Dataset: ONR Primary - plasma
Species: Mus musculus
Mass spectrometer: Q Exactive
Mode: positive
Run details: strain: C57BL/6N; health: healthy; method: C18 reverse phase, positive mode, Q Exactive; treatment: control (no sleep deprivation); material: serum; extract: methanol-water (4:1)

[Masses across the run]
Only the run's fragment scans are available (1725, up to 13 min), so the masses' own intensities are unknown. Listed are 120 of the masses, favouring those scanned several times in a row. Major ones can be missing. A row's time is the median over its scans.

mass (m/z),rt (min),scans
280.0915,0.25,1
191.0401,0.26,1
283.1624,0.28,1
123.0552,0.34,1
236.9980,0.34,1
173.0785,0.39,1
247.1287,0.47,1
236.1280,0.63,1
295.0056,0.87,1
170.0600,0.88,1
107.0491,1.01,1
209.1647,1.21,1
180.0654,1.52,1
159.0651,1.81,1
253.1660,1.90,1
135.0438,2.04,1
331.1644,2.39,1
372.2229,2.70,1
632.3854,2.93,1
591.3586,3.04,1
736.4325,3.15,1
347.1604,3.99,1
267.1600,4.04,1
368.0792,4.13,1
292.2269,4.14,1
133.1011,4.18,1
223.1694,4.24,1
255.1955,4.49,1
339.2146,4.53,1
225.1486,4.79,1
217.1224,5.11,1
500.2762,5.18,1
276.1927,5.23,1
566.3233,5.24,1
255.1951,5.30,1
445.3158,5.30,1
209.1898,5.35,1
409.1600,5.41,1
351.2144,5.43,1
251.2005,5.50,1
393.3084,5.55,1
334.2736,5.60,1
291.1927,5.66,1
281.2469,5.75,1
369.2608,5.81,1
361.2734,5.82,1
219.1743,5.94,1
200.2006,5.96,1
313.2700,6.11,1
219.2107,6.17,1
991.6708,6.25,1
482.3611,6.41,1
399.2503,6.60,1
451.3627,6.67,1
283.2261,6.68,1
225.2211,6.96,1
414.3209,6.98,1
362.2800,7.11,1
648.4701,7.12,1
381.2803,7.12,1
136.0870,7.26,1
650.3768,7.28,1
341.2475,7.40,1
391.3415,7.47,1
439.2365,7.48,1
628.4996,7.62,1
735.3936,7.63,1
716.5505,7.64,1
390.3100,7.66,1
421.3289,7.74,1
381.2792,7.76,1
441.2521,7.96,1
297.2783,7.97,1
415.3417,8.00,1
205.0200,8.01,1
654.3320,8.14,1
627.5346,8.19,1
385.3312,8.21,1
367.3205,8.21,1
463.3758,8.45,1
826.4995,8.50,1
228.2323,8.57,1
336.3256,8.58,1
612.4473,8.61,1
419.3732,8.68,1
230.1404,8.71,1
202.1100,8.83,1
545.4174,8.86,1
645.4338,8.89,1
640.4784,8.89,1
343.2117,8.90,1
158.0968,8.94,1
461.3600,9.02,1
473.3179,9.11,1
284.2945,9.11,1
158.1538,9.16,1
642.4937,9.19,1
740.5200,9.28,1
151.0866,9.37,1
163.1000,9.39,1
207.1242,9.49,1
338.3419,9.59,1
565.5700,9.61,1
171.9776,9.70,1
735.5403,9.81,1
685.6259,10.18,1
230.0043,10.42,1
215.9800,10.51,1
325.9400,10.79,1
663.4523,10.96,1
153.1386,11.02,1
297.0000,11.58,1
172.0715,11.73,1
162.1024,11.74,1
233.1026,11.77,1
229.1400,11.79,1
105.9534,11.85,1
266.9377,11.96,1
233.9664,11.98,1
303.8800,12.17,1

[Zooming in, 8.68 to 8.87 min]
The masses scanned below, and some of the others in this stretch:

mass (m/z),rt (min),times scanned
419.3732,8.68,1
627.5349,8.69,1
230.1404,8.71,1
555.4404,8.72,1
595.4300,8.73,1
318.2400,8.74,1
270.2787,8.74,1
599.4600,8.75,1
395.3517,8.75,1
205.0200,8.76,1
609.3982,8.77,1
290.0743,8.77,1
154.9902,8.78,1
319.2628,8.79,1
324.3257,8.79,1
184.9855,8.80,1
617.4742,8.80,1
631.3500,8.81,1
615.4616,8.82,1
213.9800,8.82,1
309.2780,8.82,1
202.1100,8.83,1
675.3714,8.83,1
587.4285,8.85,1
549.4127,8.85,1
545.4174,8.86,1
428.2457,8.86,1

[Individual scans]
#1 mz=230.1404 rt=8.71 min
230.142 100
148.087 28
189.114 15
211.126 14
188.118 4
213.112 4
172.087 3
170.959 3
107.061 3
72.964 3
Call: Low-mass fragments fit 148.087 C8H10N3+, 107.061 C6H7N2+. No formula scored well. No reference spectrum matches.

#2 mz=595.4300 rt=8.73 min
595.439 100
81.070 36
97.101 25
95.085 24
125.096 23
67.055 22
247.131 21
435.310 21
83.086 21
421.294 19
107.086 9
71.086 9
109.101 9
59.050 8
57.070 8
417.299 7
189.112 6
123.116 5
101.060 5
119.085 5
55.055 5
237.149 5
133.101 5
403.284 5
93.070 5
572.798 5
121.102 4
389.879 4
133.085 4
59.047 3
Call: Low-mass fragments fit 133.101 C10H13+, 125.096 C8H13O+, 123.116 C9H15+, 121.102 C9H13+, 119.085 C9H11+, 109.101 C8H13+, 107.086 C8H11+, 101.060 C5H9O2+, 97.101 C7H13+, 95.085 C7H11+, 93.070 C7H9+, 83.086 C6H11+, 81.070 C6H9+, 71.086 C5H11+, 67.055 C5H7+, 59.050 C3H7O+, 57.070 C4H9+, 55.055 C4H7+. Candidate ion formulas, none certain: C33H59N2O7+, score 0.28. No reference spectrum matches.

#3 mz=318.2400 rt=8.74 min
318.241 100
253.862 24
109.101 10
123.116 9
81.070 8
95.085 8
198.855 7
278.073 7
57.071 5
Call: Low-mass fragments fit 123.116 C9H15+, 109.101 C8H13+, 95.085 C7H11+, 81.070 C6H9+, 57.071 C4H9+. No formula scored well. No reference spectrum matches.

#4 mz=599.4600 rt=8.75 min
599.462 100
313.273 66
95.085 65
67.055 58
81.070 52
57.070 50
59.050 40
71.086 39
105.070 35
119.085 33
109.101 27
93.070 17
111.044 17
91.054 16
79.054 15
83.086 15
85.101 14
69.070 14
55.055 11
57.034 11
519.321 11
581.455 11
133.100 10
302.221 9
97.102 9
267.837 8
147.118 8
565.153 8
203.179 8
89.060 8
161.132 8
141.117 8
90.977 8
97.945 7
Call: Low-mass fragments fit 161.132 C12H17+, 133.100 C10H13+, 119.085 C9H11+, 111.044 C6H7O2+, 109.101 C8H13+, 105.070 C8H9+, 97.102 C7H13+, 95.085 C7H11+, 93.070 C7H9+, 91.054 C7H7+, 89.060 C4H9O2+, 85.101 C6H13+, 83.086 C6H11+, 81.070 C6H9+, 79.054 C6H7+, 71.086 C5H11+, 69.070 C5H9+, 67.055 C5H7+, 59.050 C3H7O+, 57.070 C4H9+, 57.034 C3H5O+, 55.055 C4H7+. No formula scored well. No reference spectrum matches.

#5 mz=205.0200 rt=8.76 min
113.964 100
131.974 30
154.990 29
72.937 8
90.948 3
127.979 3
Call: Reads as inorganic or metal-containing ion.

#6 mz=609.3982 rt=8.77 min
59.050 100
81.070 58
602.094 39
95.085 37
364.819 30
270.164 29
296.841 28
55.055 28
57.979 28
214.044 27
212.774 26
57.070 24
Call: Low-mass fragments fit 95.085 C7H11+, 81.070 C6H9+, 59.050 C3H7O+, 57.070 C4H9+, 55.055 C4H7+. No formula scored well. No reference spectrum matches.

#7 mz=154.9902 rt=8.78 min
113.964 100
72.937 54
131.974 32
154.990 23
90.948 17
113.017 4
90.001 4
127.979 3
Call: Reads as inorganic or metal-containing ion.

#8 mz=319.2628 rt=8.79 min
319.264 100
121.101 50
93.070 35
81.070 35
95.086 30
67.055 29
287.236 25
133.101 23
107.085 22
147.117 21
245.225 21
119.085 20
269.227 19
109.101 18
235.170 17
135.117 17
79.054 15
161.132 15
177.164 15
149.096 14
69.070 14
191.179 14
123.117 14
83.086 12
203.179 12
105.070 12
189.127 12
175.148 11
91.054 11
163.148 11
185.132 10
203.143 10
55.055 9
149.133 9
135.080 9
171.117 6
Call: A weak lead: FA 20:3;O methyl ester, C21H36O3, [M+H-H2O]+.
Peak formulas, by exact mass:
  m/z 55.055 C4H7+
  m/z 67.055 C5H7+
  m/z 69.070 C5H9+
  m/z 79.054 C6H7+
  m/z 81.070 C6H9+
  m/z 83.086 C6H11+
  m/z 91.054 C7H7+
  m/z 93.070 C7H9+
  m/z 95.086 C7H11+
  m/z 105.070 C8H9+
  m/z 107.085 C8H11+
  m/z 109.101 C8H13+
  m/z 119.085 C9H11+
  m/z 121.101 C9H13+ (loss of C12H22O2)
  m/z 123.117 C9H15+ (loss of C12H20O2)
  m/z 133.101 C10H13+ (loss of C11H22O2)
  m/z 135.080 C9H11O+ (loss of C12H24O)
  m/z 135.117 C10H15+ (loss of C11H20O2)
  m/z 147.117 C11H15+ (loss of C10H20O2)
  m/z 149.096 C10H13O+ (loss of C11H22O)
  m/z 149.133 C11H17+ (loss of C10H18O2)
  m/z 161.132 C12H17+ (loss of C9H18O2)
  m/z 163.148 C12H19+ (loss of C9H16O2)
  m/z 171.117 C13H15+
  m/z 175.148 C13H19+ (loss of C8H16O2)
  m/z 177.164 C13H21+ (loss of C8H14O2)
  m/z 189.127 C13H17O+ (loss of C8H18O)
  m/z 191.179 C14H23+ (loss of C7H12O2)
  m/z 203.143 C14H19O+ (loss of C7H16O)
  m/z 203.179 C15H23+ (loss of C6H12O2)
  m/z 235.170 C15H23O2+ (loss of C6H12)
  m/z 245.225 C18H29+ (loss of C3H6O2)
  m/z 269.227 C20H29+
  m/z 287.236 C20H31O+ (loss of CH4O)
  m/z 319.264 precursor

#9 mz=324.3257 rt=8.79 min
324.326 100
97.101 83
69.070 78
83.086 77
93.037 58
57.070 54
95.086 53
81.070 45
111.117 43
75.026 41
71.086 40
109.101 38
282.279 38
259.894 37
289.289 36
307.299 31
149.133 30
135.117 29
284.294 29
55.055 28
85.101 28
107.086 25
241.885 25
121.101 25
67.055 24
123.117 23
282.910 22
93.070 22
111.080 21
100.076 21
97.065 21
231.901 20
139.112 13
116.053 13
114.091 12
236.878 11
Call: Likely the lipid FA 21:1 amide (C21H41NO, [M+H]+).
Peak formulas, by exact mass:
  m/z 55.055 C4H7+
  m/z 57.070 C4H9+
  m/z 67.055 C5H7+
  m/z 69.070 C5H9+
  m/z 71.086 C5H11+
  m/z 81.070 C6H9+
  m/z 83.086 C6H11+
  m/z 85.101 C6H13+
  m/z 93.070 C7H9+
  m/z 95.086 C7H11+
  m/z 97.065 C6H9O+
  m/z 97.101 C7H13+
  m/z 100.076 C5H10NO+
  m/z 107.086 C8H11+
  m/z 109.101 C8H13+
  m/z 111.080 C7H11O+
  m/z 111.117 C8H15+
  m/z 114.091 C6H12NO+
  m/z 121.101 C9H13+
  m/z 123.117 C9H15+
  m/z 135.117 C10H15+
  m/z 139.112 C9H15O+ (loss of C12H27N)
  m/z 149.133 C11H17+
  m/z 282.279 C18H36NO+ (loss of C3H6)
  m/z 284.294 C18H38NO+ (loss of C3H4)
  m/z 289.289 C21H37+ (loss of H2O + NH3)
  m/z 307.299 C21H39O+ (loss of NH3)
  m/z 324.326 precursor

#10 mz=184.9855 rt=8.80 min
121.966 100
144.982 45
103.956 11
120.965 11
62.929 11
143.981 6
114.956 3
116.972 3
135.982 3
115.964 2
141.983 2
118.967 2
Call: Reads as inorganic or metal-containing ion.

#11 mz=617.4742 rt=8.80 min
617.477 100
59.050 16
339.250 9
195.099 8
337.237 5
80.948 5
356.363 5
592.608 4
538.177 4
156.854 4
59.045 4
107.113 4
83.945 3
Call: Best ion formula, uncertain: C36H66NaO6+. A better scan would help confirm this.
Peak formulas, by exact mass:
  m/z 59.050 C3H7O+
  m/z 195.099 C9H16NaO3+
  m/z 337.237 C20H33O4+
  m/z 339.250 C18H36NaO4+
  m/z 617.477 precursor

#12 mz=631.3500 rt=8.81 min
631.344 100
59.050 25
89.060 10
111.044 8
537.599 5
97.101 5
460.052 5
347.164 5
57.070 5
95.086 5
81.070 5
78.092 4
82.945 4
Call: Low-mass fragments fit 111.044 C6H7O2+, 97.101 C7H13+, 95.086 C7H11+, 89.060 C4H9O2+, 81.070 C6H9+, 59.050 C3H7O+, 57.070 C4H9+. Candidate ion formulas, none certain: C32H55O10S+, score 0.20. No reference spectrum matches.

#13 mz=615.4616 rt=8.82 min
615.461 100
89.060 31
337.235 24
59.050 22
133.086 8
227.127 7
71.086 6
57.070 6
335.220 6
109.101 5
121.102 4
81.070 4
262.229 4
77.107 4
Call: Best ion formula, uncertain: C36H64NaO6+. A better scan would help confirm this.
Peak formulas, by exact mass:
  m/z 57.070 C4H9+
  m/z 59.050 C3H7O+
  m/z 71.086 C5H11+
  m/z 81.070 C6H9+
  m/z 109.101 C8H13+
  m/z 121.102 C9H13+
  m/z 227.127 C12H19O4+
  m/z 262.229 C18H30O+•
  m/z 335.220 C18H32NaO4+
  m/z 337.235 C18H34NaO4+
  m/z 615.461 precursor

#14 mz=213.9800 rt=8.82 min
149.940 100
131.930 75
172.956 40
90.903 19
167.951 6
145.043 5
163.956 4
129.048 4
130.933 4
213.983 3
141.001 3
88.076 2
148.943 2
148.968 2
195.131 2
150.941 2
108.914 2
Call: Reads as inorganic or metal-containing ion.

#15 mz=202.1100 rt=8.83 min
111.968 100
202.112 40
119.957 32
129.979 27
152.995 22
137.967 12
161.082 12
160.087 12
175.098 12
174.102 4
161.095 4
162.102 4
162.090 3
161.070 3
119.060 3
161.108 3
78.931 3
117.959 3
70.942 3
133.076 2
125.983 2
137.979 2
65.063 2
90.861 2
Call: Low-mass fragments fit 161.082 C8H9N4+, 160.087 C9H10N3+. No formula scored well. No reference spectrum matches.

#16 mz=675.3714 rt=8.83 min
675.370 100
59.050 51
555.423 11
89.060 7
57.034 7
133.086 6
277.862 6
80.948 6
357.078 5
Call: Low-mass fragments fit 133.086 C6H13O3+, 89.060 C4H9O2+, 59.050 C3H7O+, 57.034 C3H5O+. No formula scored well. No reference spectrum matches.

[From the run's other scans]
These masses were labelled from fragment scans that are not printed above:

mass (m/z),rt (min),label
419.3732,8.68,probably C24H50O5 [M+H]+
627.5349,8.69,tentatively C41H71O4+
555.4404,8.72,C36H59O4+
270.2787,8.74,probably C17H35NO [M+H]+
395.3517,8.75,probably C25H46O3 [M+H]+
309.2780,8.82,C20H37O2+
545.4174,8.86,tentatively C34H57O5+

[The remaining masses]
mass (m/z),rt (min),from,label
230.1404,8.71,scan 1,unassigned
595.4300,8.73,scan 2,unassigned
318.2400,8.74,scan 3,unassigned
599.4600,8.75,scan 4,unassigned
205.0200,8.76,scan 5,probably an inorganic or metal-containing ion
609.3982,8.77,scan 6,unassigned
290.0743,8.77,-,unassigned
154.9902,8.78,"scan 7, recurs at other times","probably an inorganic or metal-containing ion (perhaps background, or a peak's tail)"
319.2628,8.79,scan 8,"tentatively FA 20:3;O methyl ester, C21H36O3 [M+H-H2O]+"
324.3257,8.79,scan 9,"likely FA 21:1 amide, C21H41NO [M+H]+"
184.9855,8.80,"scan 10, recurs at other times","probably an inorganic or metal-containing ion (perhaps background, or a peak's tail)"
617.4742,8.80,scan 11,tentatively C36H66NaO6+
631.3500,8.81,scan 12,unassigned
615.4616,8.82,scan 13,tentatively C36H64NaO6+
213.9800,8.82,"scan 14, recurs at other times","probably an inorganic or metal-containing ion (perhaps background, or a peak's tail)"
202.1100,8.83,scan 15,unassigned
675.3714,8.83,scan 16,unassigned
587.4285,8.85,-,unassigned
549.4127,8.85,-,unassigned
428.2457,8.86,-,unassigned